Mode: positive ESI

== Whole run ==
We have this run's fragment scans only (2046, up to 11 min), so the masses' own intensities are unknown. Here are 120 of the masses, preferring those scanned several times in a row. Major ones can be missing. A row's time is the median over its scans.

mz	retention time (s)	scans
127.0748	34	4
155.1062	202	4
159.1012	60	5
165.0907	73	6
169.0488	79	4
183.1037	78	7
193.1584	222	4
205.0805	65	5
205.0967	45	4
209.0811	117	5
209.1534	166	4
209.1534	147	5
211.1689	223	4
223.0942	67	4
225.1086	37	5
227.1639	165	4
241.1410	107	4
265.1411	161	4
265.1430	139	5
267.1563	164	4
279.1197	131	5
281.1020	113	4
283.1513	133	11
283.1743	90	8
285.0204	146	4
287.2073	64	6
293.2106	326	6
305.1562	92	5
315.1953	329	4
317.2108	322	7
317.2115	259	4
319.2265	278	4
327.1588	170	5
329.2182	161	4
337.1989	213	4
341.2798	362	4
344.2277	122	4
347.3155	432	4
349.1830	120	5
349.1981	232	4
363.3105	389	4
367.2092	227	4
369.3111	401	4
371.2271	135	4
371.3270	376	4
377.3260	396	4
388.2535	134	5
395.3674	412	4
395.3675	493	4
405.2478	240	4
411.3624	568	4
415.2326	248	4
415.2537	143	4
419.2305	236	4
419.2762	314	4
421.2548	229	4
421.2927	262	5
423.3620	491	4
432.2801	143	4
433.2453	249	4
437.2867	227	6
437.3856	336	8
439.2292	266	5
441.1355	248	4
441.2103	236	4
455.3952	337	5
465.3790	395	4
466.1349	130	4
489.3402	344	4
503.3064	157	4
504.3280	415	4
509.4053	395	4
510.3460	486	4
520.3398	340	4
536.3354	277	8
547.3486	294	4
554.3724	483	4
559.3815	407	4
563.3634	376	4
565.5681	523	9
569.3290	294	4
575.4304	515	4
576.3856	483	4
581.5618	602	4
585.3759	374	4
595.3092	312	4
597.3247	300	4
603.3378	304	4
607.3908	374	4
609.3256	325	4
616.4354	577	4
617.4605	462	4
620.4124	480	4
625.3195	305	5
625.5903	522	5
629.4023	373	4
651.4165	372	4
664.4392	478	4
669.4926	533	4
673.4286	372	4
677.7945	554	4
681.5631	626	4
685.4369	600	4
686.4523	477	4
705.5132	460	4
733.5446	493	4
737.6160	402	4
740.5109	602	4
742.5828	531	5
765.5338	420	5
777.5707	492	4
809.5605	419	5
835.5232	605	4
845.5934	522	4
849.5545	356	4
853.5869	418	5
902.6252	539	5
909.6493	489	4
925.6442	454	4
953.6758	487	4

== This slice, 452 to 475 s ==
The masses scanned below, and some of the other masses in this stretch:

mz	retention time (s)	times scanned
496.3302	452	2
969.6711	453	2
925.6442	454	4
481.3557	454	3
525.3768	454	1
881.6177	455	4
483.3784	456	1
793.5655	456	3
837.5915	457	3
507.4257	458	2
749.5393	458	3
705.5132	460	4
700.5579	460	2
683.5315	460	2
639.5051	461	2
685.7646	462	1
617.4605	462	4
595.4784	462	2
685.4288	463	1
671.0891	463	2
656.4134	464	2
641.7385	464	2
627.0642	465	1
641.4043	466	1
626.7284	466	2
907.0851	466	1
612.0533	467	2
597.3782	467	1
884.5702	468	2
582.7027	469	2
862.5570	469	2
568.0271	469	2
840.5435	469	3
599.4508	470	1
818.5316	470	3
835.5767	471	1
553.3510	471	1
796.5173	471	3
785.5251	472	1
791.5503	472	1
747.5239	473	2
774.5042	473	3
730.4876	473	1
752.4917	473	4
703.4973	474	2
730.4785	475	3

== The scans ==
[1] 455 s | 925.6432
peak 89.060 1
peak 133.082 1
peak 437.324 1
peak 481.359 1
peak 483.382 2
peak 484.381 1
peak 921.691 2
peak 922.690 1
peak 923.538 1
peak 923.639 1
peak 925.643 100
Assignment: Ion formula probably C46H94NaO16+. Another ion of the same compound would help confirm this.

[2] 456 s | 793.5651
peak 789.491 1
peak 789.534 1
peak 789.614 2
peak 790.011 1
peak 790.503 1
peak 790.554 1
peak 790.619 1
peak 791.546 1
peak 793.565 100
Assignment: Ion formula probably C40H82NaO13+. Another ion of the same compound would help confirm this.

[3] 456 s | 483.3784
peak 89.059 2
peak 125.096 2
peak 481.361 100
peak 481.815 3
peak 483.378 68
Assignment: Candidate ion formulas, none certain: C27H51N2O5+, score 0.49. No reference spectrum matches.

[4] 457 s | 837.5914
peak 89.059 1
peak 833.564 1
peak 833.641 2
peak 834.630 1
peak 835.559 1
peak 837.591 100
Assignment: Ion formula probably C42H86NaO14+. Another ion of the same compound would help confirm this.

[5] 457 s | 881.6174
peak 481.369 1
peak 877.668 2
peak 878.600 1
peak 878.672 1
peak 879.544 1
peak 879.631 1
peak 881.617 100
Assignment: Ion formula probably C44H90NaO15+. Another ion of the same compound would help confirm this.

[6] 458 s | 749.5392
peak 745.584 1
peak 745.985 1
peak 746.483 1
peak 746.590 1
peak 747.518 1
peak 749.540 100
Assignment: Ion formula probably C38H78NaO12+. Another ion of the same compound would help confirm this.

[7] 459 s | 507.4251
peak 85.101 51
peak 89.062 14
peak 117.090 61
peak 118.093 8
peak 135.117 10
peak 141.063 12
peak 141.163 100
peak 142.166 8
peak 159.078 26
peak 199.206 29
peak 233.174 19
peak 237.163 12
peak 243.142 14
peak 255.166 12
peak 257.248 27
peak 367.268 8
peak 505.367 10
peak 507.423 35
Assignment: Ion formula probably C28H59O7+.

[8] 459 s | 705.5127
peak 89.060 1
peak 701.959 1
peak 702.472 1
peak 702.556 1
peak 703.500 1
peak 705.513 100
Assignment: Ion formula probably C36H74NaO11+. Another ion of the same compound would help confirm this.

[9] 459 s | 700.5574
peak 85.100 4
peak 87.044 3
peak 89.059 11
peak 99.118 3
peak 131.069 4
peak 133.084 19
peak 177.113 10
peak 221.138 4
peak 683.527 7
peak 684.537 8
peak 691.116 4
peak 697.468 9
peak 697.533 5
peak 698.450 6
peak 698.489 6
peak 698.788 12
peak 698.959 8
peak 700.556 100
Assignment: Ion formula probably C36H78NO11+.

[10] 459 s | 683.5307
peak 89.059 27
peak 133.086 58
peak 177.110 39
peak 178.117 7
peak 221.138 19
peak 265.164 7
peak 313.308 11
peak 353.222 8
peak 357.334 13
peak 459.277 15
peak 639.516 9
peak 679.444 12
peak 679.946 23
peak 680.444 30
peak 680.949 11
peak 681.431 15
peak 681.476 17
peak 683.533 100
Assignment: Ion formula probably C36H75O11+. This scan alone may not settle the call.

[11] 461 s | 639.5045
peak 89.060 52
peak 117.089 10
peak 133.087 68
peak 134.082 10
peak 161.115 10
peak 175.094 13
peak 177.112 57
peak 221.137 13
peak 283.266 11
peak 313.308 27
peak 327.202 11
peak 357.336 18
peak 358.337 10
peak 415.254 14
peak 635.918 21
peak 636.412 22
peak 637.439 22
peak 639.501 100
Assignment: Ion formula probably C34H71O10+. This scan alone may not settle the call.
Possible structures for C34H70O10 [M+H]+ (probability):
  0.15 CCCCCCCCCCCCCCCCOCCOCCOCCOCCOCCOCCOCCOCCOCCO
  0.04 CC(C)(C)OCCCCCCCCCCCCCCOCCOCCOCCOCCOCCOCCOCCOCCO
  0.81 not listed

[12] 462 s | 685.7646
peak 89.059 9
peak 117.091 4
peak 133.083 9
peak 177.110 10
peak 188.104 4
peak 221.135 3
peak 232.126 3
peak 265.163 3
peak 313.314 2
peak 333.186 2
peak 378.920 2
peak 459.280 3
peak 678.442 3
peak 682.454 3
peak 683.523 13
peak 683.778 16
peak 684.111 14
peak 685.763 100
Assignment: Fragments with one fitting formula: 117.091 C6H13O2+, 89.059 C4H9O2+. Formula: undetermined. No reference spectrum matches.

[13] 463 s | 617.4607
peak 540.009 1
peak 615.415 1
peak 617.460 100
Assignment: Ion formula probably C32H66NaO9+. Another ion of the same compound would help confirm this.

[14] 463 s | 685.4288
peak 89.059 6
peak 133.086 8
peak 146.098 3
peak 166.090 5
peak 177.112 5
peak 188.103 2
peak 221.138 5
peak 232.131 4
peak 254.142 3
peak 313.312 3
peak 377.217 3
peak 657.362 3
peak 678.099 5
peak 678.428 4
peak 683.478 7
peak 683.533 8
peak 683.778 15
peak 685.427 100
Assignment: Fragments with one fitting formula: 133.086 C6H13O3+, 89.059 C4H9O2+. Formula: undetermined. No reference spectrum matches.

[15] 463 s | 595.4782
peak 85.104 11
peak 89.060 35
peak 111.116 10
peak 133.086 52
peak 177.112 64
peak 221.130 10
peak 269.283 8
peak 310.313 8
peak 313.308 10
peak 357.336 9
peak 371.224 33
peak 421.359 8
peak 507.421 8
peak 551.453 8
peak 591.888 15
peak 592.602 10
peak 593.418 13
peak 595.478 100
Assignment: C32H67O9+; most likely C32H66O9 as [M+H]+. No structure assigned.
Possible structures for C32H66O9 [M+H]+ (probability):
  0.43 CCCCCCCCCCCCCCCCOCCOCCOCCOCCOCCOCCOCCOCCO
  0.05 CCCCCCCCCCCCCCCCC(O)COCCOCCOCCOCCOCCOCCOCCO
  0.52 not listed

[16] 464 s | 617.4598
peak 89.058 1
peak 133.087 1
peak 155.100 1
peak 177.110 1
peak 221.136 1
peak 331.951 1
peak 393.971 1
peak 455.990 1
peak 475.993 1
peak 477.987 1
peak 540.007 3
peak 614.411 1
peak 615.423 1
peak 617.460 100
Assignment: Elutes with scan 15, and together they fit one molecule, C32H66O9, as [M+H]+ there and [M+Na]+ here. So this ion is probably C32H66NaO9+.

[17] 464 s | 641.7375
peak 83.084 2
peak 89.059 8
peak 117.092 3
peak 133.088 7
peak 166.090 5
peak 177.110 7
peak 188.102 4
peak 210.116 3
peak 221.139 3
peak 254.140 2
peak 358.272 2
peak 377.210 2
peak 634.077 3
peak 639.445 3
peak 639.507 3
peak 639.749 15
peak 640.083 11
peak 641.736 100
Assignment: Fragments with one fitting formula: 89.059 C4H9O2+. Formula: undetermined. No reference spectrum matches.

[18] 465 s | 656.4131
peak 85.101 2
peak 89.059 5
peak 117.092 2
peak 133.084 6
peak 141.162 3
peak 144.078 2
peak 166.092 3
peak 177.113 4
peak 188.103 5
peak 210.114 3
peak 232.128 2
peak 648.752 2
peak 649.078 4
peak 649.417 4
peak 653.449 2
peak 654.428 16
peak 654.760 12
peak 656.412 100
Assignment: Fragments with one fitting formula: 85.101 C6H13+. Formula: undetermined. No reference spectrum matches.

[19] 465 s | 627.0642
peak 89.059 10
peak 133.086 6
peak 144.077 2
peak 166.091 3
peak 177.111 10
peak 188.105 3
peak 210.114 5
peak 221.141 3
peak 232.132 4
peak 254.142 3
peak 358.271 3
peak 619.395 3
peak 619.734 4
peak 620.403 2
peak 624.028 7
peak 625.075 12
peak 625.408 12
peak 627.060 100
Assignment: Fragments with one fitting formula: 133.086 C6H13O3+, 89.059 C4H9O2+. Formula: undetermined. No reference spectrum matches.

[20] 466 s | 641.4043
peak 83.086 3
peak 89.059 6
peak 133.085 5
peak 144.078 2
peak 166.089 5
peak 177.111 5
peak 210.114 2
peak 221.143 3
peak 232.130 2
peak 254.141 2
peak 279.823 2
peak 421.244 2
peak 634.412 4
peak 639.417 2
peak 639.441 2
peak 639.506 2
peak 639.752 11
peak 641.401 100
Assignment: Ion formula probably C36H58NaO8+. This scan alone may not settle the call.

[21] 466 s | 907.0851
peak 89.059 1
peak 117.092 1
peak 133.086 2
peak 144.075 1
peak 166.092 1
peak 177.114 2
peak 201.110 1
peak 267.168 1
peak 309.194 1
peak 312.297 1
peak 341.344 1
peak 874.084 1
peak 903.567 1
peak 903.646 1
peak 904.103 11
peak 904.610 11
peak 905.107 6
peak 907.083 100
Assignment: Fragments with one fitting formula: 133.086 C6H13O3+, 89.059 C4H9O2+. Formula: undetermined. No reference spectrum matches.

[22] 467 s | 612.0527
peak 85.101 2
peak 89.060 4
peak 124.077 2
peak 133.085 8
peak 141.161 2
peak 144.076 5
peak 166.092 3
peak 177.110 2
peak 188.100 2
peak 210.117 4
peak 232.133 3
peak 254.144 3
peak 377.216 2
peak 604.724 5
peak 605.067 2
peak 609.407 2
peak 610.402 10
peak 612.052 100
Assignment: Fragments with one fitting formula: 144.076 C5H10N3O2+, 85.101 C6H13+. Formula: undetermined. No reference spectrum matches.

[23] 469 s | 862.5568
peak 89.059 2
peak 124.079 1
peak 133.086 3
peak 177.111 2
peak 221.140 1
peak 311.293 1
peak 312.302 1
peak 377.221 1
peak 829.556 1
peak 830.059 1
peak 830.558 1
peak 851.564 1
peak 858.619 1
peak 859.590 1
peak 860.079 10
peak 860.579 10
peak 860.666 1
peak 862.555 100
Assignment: Fragments with one fitting formula: 133.086 C6H13O3+, 89.059 C4H9O2+. Formula: undetermined. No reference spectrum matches.

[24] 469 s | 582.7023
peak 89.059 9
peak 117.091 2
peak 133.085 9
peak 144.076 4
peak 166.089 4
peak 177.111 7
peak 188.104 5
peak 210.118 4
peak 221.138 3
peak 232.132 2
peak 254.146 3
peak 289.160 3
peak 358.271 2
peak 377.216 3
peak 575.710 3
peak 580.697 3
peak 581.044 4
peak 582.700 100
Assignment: Fragments with one fitting formula: 144.076 C5H10N3O2+, 117.091 C6H13O2+, 89.059 C4H9O2+. Formula: undetermined. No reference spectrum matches.

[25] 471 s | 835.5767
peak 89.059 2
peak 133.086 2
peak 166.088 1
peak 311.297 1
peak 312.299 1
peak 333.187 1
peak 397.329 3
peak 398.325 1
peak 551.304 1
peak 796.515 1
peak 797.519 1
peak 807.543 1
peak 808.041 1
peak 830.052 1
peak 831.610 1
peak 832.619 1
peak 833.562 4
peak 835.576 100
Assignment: Precursor loses C2H4 to 807.543. Ion formula probably C42H84NaO14+. Another ion of the same compound would help confirm this.

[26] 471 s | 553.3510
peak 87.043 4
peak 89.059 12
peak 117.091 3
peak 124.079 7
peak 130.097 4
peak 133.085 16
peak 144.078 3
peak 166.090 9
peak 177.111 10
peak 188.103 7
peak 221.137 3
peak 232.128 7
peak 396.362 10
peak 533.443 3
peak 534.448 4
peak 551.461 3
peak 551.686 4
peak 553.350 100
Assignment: Ion formula probably C32H50NaO6+. This scan alone may not settle the call.

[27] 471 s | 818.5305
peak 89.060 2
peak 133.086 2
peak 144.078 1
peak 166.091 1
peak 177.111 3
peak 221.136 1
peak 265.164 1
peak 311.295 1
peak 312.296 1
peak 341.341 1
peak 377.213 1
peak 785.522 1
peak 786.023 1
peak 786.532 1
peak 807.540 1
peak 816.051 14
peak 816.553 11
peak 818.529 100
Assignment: Ion formula probably C46H77NO9P+. This scan alone may not settle the call.

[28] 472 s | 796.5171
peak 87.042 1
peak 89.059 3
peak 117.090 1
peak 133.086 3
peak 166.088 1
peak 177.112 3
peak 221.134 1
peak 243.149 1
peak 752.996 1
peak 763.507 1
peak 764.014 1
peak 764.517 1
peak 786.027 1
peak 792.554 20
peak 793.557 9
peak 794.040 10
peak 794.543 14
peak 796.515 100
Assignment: Fragments with one fitting formula: 133.086 C6H13O3+, 89.059 C4H9O2+. Formula: undetermined. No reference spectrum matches.

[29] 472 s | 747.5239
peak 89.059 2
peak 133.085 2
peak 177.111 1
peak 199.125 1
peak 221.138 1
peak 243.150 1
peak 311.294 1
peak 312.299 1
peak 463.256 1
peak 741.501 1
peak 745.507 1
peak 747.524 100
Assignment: Ion formula probably C38H76NaO12+. This scan alone may not settle the call.

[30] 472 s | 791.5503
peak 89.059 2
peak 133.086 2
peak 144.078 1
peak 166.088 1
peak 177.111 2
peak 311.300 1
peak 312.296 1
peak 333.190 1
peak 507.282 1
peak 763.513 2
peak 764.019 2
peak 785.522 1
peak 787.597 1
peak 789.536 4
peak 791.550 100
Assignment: Ion formula probably C40H80NaO13+.

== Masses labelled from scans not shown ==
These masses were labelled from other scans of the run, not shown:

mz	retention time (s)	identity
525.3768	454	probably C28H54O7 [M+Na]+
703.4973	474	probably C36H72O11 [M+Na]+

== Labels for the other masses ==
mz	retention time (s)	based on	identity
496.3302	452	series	probably an ethoxylated polymer, one of a series with steps of C2H4O
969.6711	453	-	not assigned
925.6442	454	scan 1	tentatively C46H94NaO16+
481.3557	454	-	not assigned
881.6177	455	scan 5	tentatively C44H90NaO15+
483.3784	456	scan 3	not assigned
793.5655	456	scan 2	tentatively C40H82NaO13+
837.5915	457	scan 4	tentatively C42H86NaO14+
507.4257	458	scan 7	tentatively C28H59O7+
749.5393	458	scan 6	tentatively C38H78NaO12+
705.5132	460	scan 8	tentatively C36H74NaO11+
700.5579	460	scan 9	tentatively C36H78NO11+
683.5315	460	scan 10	tentatively C36H75O11+
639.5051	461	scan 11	tentatively C34H71O10+
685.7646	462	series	probably an ethoxylated polymer, one of a series with steps of C2H4O
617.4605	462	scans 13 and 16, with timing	probably [M+Na]+ of the molecule that gives 595.4784 (C32H66O9)
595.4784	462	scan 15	probably C32H66O9 [M+H]+
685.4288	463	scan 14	not assigned
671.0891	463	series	probably an ethoxylated polymer, one of a series with steps of C2H4O
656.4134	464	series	probably an ethoxylated polymer, one of a series with steps of C2H4O
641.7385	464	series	probably an ethoxylated polymer, one of a series with steps of C2H4O
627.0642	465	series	probably an ethoxylated polymer, one of a series with steps of C2H4O
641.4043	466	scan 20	tentatively C36H58NaO8+, in a PEG-type series, so probably a contaminant
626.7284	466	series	probably an ethoxylated polymer, one of a series with steps of C2H4O
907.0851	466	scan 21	not assigned
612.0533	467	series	probably an ethoxylated polymer, one of a series with steps of C2H4O
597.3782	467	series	probably an ethoxylated polymer, one of a series with steps of C2H4O
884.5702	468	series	probably an ethoxylated polymer, one of a series with steps of C2H4O
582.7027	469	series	probably an ethoxylated polymer, one of a series with steps of C2H4O
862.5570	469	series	probably an ethoxylated polymer, one of a series with steps of C2H4O
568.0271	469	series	probably an ethoxylated polymer, one of a series with steps of C2H4O
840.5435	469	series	probably an ethoxylated polymer, one of a series with steps of C2H4O
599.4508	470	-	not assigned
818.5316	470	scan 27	tentatively C46H77NO9P+, in a PEG-type series, so probably a contaminant
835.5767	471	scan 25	tentatively C42H84NaO14+
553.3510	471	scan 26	tentatively C32H50NaO6+, in a PEG-type series, so probably a contaminant
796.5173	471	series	probably an ethoxylated polymer, one of a series with steps of C2H4O
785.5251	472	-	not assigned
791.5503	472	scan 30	tentatively C40H80NaO13+
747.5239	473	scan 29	tentatively C38H76NaO12+
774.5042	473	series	probably an ethoxylated polymer, one of a series with steps of C2H4O
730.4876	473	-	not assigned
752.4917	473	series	probably an ethoxylated polymer, one of a series with steps of C2H4O
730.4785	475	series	probably an ethoxylated polymer, one of a series with steps of C2H4O

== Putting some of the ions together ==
- At 462 s, 2 masses probably come from one molecule, C32H66O9: 595.4784 [M+H]+ and 617.4605 [M+Na]+.